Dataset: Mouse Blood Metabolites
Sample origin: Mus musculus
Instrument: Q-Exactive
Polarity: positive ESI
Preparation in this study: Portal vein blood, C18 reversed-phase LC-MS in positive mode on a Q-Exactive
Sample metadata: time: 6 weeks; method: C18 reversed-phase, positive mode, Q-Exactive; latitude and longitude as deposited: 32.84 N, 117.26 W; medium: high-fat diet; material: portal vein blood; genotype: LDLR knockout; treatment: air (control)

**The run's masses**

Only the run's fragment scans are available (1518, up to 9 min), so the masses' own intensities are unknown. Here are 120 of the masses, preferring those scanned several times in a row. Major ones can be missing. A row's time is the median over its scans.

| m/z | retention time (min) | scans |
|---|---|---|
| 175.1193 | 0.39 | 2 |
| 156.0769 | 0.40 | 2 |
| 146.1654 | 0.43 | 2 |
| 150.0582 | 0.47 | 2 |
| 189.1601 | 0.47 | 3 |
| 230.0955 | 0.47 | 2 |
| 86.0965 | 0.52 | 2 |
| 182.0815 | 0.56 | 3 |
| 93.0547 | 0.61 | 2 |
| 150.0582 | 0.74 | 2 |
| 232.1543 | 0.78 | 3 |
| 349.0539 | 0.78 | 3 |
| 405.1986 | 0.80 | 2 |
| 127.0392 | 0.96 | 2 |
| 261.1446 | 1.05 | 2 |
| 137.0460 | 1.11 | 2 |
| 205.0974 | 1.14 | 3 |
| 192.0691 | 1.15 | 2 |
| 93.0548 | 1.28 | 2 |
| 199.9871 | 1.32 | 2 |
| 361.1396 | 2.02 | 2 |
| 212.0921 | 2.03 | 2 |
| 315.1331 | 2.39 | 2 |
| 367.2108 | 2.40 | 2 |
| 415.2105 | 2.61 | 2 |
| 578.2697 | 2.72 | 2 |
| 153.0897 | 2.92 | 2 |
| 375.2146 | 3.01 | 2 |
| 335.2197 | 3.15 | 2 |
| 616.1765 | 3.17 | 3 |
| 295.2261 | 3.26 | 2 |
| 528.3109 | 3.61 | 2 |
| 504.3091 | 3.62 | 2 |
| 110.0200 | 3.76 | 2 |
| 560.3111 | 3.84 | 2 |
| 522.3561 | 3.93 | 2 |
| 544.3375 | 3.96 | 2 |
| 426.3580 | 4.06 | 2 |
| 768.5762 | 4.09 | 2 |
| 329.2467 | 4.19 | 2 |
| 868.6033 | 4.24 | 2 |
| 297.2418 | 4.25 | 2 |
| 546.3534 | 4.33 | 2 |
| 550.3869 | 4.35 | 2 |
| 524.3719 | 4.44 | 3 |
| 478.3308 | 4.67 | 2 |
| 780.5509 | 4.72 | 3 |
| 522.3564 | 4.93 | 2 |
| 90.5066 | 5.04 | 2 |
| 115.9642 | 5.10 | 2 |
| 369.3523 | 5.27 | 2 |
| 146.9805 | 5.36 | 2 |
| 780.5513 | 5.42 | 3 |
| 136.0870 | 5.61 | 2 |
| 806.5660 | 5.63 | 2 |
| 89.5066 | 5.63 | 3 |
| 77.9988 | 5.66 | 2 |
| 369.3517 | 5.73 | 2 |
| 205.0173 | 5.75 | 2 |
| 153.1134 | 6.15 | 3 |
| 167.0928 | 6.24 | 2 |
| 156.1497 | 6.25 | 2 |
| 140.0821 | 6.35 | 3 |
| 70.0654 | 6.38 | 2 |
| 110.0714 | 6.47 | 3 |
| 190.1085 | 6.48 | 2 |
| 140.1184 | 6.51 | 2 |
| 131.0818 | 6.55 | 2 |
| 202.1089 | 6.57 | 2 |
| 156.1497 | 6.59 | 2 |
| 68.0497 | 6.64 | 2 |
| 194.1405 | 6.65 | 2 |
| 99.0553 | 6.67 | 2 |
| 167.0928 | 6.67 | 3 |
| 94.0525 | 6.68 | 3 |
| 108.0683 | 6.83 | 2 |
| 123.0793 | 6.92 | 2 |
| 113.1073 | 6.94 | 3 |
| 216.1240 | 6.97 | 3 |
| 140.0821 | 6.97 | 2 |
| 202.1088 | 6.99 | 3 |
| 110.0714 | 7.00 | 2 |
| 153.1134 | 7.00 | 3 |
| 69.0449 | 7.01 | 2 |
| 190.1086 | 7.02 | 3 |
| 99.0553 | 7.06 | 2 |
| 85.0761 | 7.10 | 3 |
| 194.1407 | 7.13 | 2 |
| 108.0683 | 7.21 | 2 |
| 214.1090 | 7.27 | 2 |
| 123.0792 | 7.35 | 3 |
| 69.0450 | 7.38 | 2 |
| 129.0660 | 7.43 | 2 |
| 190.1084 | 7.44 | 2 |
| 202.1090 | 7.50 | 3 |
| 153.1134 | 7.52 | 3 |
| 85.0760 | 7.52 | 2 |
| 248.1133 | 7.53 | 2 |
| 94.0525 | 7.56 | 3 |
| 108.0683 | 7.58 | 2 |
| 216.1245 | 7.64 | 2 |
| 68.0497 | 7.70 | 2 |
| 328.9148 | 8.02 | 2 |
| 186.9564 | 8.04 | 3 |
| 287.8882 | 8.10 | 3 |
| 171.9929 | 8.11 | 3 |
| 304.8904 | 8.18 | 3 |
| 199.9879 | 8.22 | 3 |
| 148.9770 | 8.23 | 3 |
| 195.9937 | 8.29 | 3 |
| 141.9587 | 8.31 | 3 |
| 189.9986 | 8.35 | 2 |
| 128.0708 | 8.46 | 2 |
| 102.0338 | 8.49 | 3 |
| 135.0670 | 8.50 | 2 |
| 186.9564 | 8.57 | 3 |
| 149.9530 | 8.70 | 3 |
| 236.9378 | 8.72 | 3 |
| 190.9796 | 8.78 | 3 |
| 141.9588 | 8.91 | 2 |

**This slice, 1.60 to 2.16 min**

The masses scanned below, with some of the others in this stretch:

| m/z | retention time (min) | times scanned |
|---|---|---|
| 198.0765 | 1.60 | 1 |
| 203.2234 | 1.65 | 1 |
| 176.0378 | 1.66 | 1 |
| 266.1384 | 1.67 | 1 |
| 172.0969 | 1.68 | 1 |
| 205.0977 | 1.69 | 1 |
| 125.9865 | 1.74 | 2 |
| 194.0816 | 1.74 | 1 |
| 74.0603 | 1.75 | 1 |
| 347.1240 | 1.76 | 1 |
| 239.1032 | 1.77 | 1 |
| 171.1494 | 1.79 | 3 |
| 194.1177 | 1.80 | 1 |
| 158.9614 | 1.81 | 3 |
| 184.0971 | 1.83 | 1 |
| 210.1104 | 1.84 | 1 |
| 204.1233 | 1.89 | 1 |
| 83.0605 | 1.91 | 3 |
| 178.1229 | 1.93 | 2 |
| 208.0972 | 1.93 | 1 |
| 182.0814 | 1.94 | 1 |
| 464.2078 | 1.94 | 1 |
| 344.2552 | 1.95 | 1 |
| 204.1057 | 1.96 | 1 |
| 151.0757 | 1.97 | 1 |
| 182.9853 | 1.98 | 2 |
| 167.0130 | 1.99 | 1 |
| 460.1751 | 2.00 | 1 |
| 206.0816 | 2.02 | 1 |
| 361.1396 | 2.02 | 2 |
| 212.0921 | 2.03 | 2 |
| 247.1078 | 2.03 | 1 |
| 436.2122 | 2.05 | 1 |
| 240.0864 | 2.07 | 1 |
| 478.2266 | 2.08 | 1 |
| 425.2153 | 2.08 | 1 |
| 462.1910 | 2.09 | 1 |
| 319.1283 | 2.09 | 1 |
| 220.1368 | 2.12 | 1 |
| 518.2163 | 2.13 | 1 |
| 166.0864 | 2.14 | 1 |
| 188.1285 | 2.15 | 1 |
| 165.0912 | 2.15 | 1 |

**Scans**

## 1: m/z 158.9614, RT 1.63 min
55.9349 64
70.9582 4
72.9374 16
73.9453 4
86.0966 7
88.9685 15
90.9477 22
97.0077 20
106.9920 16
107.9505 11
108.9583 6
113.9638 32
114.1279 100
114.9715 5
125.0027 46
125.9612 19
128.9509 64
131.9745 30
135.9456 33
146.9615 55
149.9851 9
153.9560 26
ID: Reads as salt cluster ion. Confidence 0.80.

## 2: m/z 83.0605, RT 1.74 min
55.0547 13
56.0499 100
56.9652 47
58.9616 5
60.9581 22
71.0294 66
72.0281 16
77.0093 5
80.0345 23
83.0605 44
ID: Best ion formula, uncertain: C4H7N2+. The call may need more than this one scan. Some main peaks are unassigned, so the spectrum may be mixed.

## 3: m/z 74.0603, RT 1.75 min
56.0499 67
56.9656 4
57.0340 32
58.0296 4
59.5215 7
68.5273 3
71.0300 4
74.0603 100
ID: C3H8NO+; most likely C3H7NO as [M+H]+. No structure assigned. Confidence 0.99.
Candidates for C3H7NO [M+H]+, with the chance of each: 39% Aminoacetone, CC(=O)CN; 4% Propanamide, CCC(N)=O; 3% 3-Aminopropanal, NCCC=O; 54% something else
Peak formulas, by exact mass: 56.0499 = C3H6N+ loss of H2O; 57.0340 = C3H5O+ loss of NH3; 58.0296 = C2H4NO+ loss of CH4; 74.0603 = C3H8NO+ precursor

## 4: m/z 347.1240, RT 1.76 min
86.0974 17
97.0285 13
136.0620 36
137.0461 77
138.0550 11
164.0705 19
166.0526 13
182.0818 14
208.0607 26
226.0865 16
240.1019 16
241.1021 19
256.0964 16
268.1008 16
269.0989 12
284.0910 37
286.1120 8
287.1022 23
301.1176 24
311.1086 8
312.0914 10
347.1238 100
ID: C17H19N2O6+; most likely C17H18N2O6 as [M+H]+. No structure assigned. A better scan would help confirm this. Confidence 0.72.
Peak formulas, by exact mass: 86.0974 = C5H12N+; 97.0285 = C5H5O2+; 136.0620 = C7H8N2O+•; 137.0461 = C7H7NO2+•; 138.0550 = C7H8NO2+; 164.0705 = C9H10NO2+; 166.0526 = C11H6N2+•; 182.0818 = C9H12NO3+; 208.0607 = C10H10NO4+; 226.0865 = C14H12NO2+; 240.1019 = C15H14NO2+; 256.0964 = C15H14NO3+ loss of C2H5NO3; 284.0910 = C16H14NO4+ loss of CH5NO2; 287.1022 = C15H15N2O4+ loss of C2H4O2; 301.1176 = C16H17N2O4+ loss of CH2O2; 347.1238 = C17H19N2O6+ precursor

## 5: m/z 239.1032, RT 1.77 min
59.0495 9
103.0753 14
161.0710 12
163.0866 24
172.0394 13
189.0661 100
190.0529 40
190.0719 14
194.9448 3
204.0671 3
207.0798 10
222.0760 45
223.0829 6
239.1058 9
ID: Losses from the precursor: NH3 to 222.0760. Small ions: 59.0495 C3H7O+.

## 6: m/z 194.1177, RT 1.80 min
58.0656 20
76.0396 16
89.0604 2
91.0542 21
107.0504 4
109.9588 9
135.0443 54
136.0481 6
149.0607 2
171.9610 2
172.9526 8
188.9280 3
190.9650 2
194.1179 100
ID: Ion formula C11H16NO2+; adduct and structure open. Confidence 1.00.
Peak formulas, by exact mass: 58.0656 = C3H8N+; 76.0396 = C2H6NO2+; 91.0542 = C7H7+; 107.0504 = C7H7O+ loss of C4H9NO; 135.0443 = C8H7O2+ loss of C3H9N; 194.1179 = C11H16NO2+ precursor

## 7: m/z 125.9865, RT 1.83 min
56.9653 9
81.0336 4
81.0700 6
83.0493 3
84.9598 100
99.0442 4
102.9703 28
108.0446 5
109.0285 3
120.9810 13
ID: Likely calcium adduct ion: CaC3H4NO2+. Confidence 0.65.

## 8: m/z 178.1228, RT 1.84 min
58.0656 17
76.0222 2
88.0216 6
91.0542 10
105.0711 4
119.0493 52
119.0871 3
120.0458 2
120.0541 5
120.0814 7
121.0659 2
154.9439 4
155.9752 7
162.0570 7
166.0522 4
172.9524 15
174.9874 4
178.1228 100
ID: Ion formula C11H16NO+; adduct and structure open. Confidence 0.99.
Candidates for C11H16NO [M]+, with the chance of each: 28% (2-formylphenyl)methyl-trimethylazanium, C[N+](C)(C)Cc1ccccc1C=O; 22% (3-formylphenyl)methyl-trimethylazanium, C[N+](C)(C)Cc1cccc(C=O)c1; 10% trimethyl(phenacyl)azanium, C[N+](C)(C)CC(=O)c1ccccc1; 40% something else
Peak formulas, by exact mass: 58.0656 = C3H8N+; 91.0542 = C7H7+ loss of C4H9NO; 105.0711 = C8H9+ loss of C3H7NO; 119.0493 = C8H7O+ loss of C3H9N; 120.0814 = C8H10N+ loss of C3H6O; 178.1228 = C11H16NO+ precursor

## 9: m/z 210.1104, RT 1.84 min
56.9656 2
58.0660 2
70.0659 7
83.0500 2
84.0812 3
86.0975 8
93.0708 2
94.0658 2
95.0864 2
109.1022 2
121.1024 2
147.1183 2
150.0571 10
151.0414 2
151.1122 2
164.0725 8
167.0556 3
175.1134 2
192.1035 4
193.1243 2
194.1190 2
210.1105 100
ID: Small ions: 109.1022 C8H13+, 95.0864 C7H11+, 86.0975 C5H12N+, 84.0812 C5H10N+, 83.0500 C5H7O+, 70.0659 C4H8N+, 58.0660 C3H8N+. Often a marker: 86.0975 (leucine or isoleucine immonium), 84.0812 (lysine or pipecolate immonium), 70.0659 (proline immonium); isomers are possible.

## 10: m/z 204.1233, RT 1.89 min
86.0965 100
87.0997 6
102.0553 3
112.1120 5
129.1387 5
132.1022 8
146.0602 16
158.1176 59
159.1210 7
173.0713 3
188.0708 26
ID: Ion formula C9H18NO4+; adduct and structure open. Confidence 0.98. Class: Carboxylic acids and derivatives. A better scan would help confirm this.
Peak formulas, by exact mass: 86.0965 = C5H12N+; 112.1120 = C7H14N+ loss of C2H4O4; 132.1022 = C6H14NO2+ loss of C3H4O2; 158.1176 = C8H16NO2+ loss of CH2O2

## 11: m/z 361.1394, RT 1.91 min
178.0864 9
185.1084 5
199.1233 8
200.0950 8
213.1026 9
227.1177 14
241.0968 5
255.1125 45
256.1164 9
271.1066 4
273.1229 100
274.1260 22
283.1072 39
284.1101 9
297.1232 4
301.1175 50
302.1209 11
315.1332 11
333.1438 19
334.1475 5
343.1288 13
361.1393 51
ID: C18H21N2O6+; most likely C18H20N2O6 as [M+H]+. No structure assigned. Confidence 0.97.
Candidates for C18H20N2O6 [M+H]+, with the chance of each: 9% CC1=C(CCC(=O)O)C(=Cc2[nH]c(C=O)c(C)c2CCC(=O)O)NC1=O (in silico); 3% Cc1c(-c2[nH]c(C=O)c(CCC(=O)O)c2C)[nH]c(C=O)c1CCC(=O)O (in silico); 3% Cc1c(C=O)[nH]c(-c2[nH]c(C=O)c(C)c2CCC(=O)O)c1CCC(=O)O (in silico); 85% something else
Peak formulas, by exact mass: 178.0864 = C10H12NO2+; 185.1084 = C12H13N2+; 199.1233 = C13H15N2+; 213.1026 = C13H13N2O+; 227.1177 = C14H15N2O+; 241.0968 = C14H13N2O2+; 255.1125 = C15H15N2O2+; 271.1066 = C15H15N2O3+ loss of C3H6O3; 273.1229 = C15H17N2O3+ loss of C3H4O3; 283.1072 = C16H15N2O3+ loss of C2H6O3; 301.1175 = C16H17N2O4+ loss of C2H4O2; 315.1332 = C17H19N2O4+ loss of CH2O2; 333.1438 = C17H21N2O5+ loss of CO; 343.1288 = C18H19N2O5+ loss of H2O; 361.1393 = C18H21N2O6+ precursor

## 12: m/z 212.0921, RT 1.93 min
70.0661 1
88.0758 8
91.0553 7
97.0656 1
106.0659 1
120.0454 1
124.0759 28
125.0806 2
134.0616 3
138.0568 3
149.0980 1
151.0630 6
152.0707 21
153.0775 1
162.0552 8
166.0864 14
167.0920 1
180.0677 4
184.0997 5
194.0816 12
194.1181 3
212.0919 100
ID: C10H14NO4+; most likely C10H13NO4 as [M+H]+. No structure assigned. Confidence 0.96.
Peak formulas, by exact mass: 70.0661 = C4H8N+; 88.0758 = C4H10NO+; 91.0553 = C7H7+; 97.0656 = C6H9O+; 106.0659 = C7H8N+; 120.0454 = C7H6NO+ loss of C3H8O3; 124.0759 = C7H10NO+ loss of C3H4O3; 151.0630 = C8H9NO2+•; 152.0707 = C8H10NO2+ loss of C2H4O2; 162.0552 = C9H8NO2+; 166.0864 = C9H12NO2+ loss of CH2O2; 194.0816 = C10H12NO3+ loss of H2O; 212.0919 = C10H14NO4+ precursor

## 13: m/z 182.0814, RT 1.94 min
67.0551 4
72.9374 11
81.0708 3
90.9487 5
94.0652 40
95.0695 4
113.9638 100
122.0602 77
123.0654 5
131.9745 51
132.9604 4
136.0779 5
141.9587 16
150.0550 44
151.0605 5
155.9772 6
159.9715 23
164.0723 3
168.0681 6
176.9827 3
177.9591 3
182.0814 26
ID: C9H12NO3+; most likely C9H11NO3 as [M+H]+. No structure assigned. Some main peaks are unassigned, so the spectrum may be mixed.

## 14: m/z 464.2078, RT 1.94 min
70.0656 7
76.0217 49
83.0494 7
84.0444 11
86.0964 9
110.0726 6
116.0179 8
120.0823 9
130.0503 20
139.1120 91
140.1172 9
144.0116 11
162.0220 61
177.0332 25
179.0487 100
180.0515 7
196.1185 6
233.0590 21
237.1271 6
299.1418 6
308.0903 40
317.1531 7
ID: C19H34N3O8S+; most likely C19H33N3O8S as [M+H]+. No structure assigned. Confidence 0.97. Class: Carboxylic acids and derivatives.
Candidates for C19H33N3O8S [M+H]+, with the chance of each: 43% GSHNA, CCCCCC1OC(O)CC1SCC(NC(=O)CCC(N)C(=O)O)C(=O)NCC(=O)O; 22% 4-hydroxynonenal glutathione, CCCCCC(O)C(CC=O)SCC(NC(=O)CCC(N)C(=O)O)C(=O)NCC(=O)O; 3% CCCCCC(O)CC=C(O)NC(CCC(=O)NC(CS)C(=O)NCC(=O)O)C(=O)O; 32% something else
Peak formulas, by exact mass: 70.0656 = C4H8N+; 76.0217 = C2H6NS+; 83.0494 = C5H7O+; 84.0444 = C4H6NO+; 86.0964 = C5H12N+; 130.0503 = C5H8NO3+; 139.1120 = C9H15O+; 144.0116 = C5H6NO2S+; 162.0220 = C5H8NO3S+; 196.1185 = C7H18NO5+; 299.1418 = C14H23N2O3S+; 308.0903 = C10H18N3O6S+; 317.1531 = C14H25N2O4S+

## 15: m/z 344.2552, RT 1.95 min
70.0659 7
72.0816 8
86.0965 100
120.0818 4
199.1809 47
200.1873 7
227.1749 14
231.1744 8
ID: C17H34N3O4+; most likely C17H33N3O4 as [M+H]+. No structure assigned. Confidence 0.96.
Candidates for C17H33N3O4 [M+H]+, with the chance of each: 5% Leu-Leu-Val, CC(C)CC(N)C(=O)NC(CC(C)C)C(=O)NC(C(=O)O)C(C)C; 3% Ile-Leu-Val, CCC(C)C(N)C(=O)NC(CC(C)C)C(=O)NC(C(=O)O)C(C)C; 3% Leu-Ile-Val, CCC(C)C(NC(=O)C(N)CC(C)C)C(=O)NC(C(=O)O)C(C)C; 89% something else
Peak formulas, by exact mass: 70.0659 = C4H8N+; 72.0816 = C4H10N+; 86.0965 = C5H12N+; 120.0818 = C8H10N+; 199.1809 = C11H23N2O+; 227.1749 = C12H23N2O2+; 231.1744 = C16H23O+

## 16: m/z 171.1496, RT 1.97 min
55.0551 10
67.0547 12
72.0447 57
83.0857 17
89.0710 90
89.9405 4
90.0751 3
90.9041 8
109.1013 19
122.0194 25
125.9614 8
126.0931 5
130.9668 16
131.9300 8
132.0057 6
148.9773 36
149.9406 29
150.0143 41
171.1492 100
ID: [M+H]+ of C9H18N2O; best candidate, uncertain: 3-Cyclohexyl-1,1-dimethylurea, CN(C)C(=O)NC1CCCCC1. Confidence 0.61.
Candidates for C9H18N2O [M+H]+, with the chance of each: 61% 3-Cyclohexyl-1,1-dimethylurea, CN(C)C(=O)NC1CCCCC1; 39% something else
Peak formulas, by exact mass: 55.0551 = C4H7+; 67.0547 = C5H7+; 72.0447 = C3H6NO+ loss of C6H13N; 83.0857 = C6H11+ loss of C3H8N2O; 89.0710 = C3H9N2O+ loss of C6H10; 109.1013 = C8H13+ loss of CH6N2O; 171.1492 = C9H19N2O+ precursor

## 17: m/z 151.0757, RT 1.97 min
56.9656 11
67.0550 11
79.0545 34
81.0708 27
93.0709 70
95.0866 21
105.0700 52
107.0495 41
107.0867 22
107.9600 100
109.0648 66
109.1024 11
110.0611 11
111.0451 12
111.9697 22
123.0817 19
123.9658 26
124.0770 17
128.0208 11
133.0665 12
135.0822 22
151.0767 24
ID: C9H11O2+; most likely C9H10O2 as [M+H]+. No structure assigned. Confidence 0.78.
Candidates, with the chance of each: 12% Phenethyl formate, O=COCCc1ccccc1 as [M+H]+; 5% CC12CCC(=O)C1CC(=O)OC2 as [M+H-H2O]+; 4% 4-methylocta-2,4,6-trienedial, CC(C=CC=O)=CC=CC=O as [M+H]+; 79% something else
Peak formulas, by exact mass: 67.0550 = C5H7+ loss of C4H4O2; 79.0545 = C6H7+ loss of C3H4O2; 81.0708 = C6H9+ loss of C3H2O2; 93.0709 = C7H9+ loss of C2H2O2; 95.0866 = C7H11+ loss of C2O2; 105.0700 = C8H9+ loss of CH2O2; 107.0495 = C7H7O+ loss of C2H4O; 107.0867 = C8H11+ loss of CO2; 109.0648 = C7H9O+ loss of C2H2O; 111.0451 = C6H7O2+ loss of C3H4; 123.0817 = C8H11O+ loss of CO; 151.0767 = C9H11O2+ precursor

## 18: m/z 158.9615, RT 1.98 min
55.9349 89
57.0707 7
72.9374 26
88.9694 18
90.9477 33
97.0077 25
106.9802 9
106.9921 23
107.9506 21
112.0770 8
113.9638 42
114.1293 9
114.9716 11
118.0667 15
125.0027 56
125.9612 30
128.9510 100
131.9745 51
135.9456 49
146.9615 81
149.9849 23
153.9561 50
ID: Reads as salt cluster ion. Confidence 0.80.

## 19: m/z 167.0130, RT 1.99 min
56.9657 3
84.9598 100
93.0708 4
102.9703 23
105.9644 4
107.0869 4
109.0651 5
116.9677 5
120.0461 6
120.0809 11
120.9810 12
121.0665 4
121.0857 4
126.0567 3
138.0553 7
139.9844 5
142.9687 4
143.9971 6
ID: Likely calcium adduct ion: CaC5H7N2O2+. Confidence 0.86.

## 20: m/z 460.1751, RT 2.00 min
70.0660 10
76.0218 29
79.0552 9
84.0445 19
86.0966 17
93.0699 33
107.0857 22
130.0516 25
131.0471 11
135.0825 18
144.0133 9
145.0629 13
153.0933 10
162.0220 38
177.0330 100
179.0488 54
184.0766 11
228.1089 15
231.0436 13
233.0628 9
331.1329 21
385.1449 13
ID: Best ion formula, uncertain: C19H30N3O8S+. Confidence 0.59.
Candidates for C19H29N3O8S [M+H]+, with the chance of each: 18% CCC=CC=CC(CC(=O)O)SCC(NC(=O)CCC(N)C(=O)O)C(=O)NCC(=O)O (in silico); 82% something else
Peak formulas, by exact mass: 70.0660 = C4H8N+; 76.0218 = C2H6NS+; 79.0552 = C6H7+; 84.0445 = C4H6NO+; 86.0966 = C5H12N+; 93.0699 = C7H9+; 107.0857 = C8H11+; 130.0516 = C8H6N2+•; 131.0471 = C7H5N3+•; 145.0629 = C8H7N3+•; 162.0220 = C5H8NO3S+; 184.0766 = C12H10NO+; 228.1089 = C7H18NO7+; 233.0628 = C13H13O2S+; 331.1329 = C14H23N2O5S+; 385.1449 = C17H25N2O6S+ loss of C2H5NO2

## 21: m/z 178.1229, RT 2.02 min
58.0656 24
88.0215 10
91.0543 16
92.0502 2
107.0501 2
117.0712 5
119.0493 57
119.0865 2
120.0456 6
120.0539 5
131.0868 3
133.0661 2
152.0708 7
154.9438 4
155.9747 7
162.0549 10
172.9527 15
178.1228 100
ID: Ion formula C11H16NO+; adduct and structure open. Confidence 0.99. Class: Benzene and substituted derivatives.
Candidates for C11H16NO [M]+, with the chance of each: 28% (2-formylphenyl)methyl-trimethylazanium, C[N+](C)(C)Cc1ccccc1C=O; 22% (3-formylphenyl)methyl-trimethylazanium, C[N+](C)(C)Cc1cccc(C=O)c1; 10% trimethyl(phenacyl)azanium, C[N+](C)(C)CC(=O)c1ccccc1; 40% something else
Peak formulas, by exact mass: 58.0656 = C3H8N+; 91.0543 = C7H7+ loss of C4H9NO; 119.0493 = C8H7O+ loss of C3H9N; 120.0456 = C7H6NO+ loss of C4H10; 131.0868 = C10H11+ loss of CH5NO; 178.1228 = C11H16NO+ precursor

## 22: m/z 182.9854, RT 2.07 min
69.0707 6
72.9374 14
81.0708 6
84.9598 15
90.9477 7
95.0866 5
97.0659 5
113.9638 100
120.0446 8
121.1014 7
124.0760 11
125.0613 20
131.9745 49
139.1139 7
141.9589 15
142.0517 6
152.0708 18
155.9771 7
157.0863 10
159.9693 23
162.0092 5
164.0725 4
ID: Reads as inorganic or metal-containing ion. Confidence 0.80.

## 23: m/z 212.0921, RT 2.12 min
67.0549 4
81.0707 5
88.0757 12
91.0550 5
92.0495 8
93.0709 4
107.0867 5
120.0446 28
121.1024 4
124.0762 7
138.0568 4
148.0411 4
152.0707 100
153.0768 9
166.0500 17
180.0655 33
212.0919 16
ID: C10H14NO4+; most likely C10H13NO4 as [M+H]+. No structure assigned. A better scan would help confirm this. Confidence 0.87.
Peak formulas, by exact mass: 81.0707 = C6H9+; 88.0757 = C4H10NO+; 91.0550 = C7H7+; 92.0495 = C6H6N+; 93.0709 = C7H9+; 107.0867 = C8H11+; 120.0446 = C7H6NO+ loss of C3H8O3; 124.0762 = C7H10NO+ loss of C3H4O3; 152.0707 = C8H10NO2+ loss of C2H4O2; 166.0500 = C8H8NO3+ loss of C2H6O; 180.0655 = C9H10NO3+ loss of CH4O; 212.0919 = C10H14NO4+ precursor

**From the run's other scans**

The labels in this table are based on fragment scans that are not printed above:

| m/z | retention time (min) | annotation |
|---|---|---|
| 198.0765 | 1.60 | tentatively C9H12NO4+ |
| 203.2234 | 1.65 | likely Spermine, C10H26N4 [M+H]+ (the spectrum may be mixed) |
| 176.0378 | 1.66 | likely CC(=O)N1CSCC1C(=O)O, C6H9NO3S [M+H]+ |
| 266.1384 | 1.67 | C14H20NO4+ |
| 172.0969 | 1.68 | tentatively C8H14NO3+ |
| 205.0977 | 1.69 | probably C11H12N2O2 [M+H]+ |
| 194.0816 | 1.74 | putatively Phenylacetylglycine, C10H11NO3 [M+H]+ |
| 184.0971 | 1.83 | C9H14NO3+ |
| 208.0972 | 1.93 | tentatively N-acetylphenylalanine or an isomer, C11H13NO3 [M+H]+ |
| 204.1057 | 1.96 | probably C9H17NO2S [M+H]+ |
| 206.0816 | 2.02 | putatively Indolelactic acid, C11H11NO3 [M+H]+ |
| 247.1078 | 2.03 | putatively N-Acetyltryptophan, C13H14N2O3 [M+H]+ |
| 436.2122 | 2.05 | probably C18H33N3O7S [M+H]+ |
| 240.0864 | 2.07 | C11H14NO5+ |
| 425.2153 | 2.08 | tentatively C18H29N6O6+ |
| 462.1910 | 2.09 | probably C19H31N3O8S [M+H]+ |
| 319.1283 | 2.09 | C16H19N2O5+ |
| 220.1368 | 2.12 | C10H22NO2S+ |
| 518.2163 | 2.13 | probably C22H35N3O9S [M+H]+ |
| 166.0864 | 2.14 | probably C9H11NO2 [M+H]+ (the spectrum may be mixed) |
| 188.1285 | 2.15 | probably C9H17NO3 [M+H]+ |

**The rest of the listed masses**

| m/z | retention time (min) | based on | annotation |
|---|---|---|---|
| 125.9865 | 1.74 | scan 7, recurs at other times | probably a calcium adduct ion (perhaps background, or a peak's tail) |
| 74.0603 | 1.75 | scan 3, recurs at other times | probably C3H7NO [M+H]+ (perhaps background, or a peak's tail) |
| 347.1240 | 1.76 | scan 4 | probably C17H18N2O6 [M+H]+ |
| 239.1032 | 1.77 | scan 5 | unknown |
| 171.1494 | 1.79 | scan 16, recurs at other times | tentatively 3-Cyclohexyl-1,1-dimethylurea, C9H18N2O [M+H]+ (perhaps background, or a peak's tail) |
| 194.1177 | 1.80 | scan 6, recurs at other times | C11H16NO2+ (perhaps background, or a peak's tail) |
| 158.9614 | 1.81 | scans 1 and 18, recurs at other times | probably a salt cluster ion (perhaps background, or a peak's tail) |
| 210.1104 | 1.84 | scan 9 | unknown |
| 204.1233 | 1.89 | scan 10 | probably C9H18NO4+ |
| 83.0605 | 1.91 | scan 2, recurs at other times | tentatively C4H7N2+ (the spectrum may be mixed) (perhaps background, or a peak's tail) |
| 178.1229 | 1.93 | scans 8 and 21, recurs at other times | C11H16NO+ (perhaps background, or a peak's tail) |
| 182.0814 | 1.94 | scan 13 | probably C9H11NO3 [M+H]+ (the spectrum may be mixed) |
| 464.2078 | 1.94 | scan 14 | probably C19H33N3O8S [M+H]+ |
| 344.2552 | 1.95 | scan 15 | probably C17H33N3O4 [M+H]+ |
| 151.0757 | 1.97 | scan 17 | probably C9H10O2 [M+H]+ |
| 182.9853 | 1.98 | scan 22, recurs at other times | probably an inorganic or metal-containing ion (perhaps background, or a peak's tail) |
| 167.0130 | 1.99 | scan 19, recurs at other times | probably a calcium adduct ion (perhaps background, or a peak's tail) |
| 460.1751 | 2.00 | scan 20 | tentatively C19H30N3O8S+ |
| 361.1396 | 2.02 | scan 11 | probably C18H20N2O6 [M+H]+ |
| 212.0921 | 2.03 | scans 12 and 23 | probably C10H13NO4 [M+H]+ |
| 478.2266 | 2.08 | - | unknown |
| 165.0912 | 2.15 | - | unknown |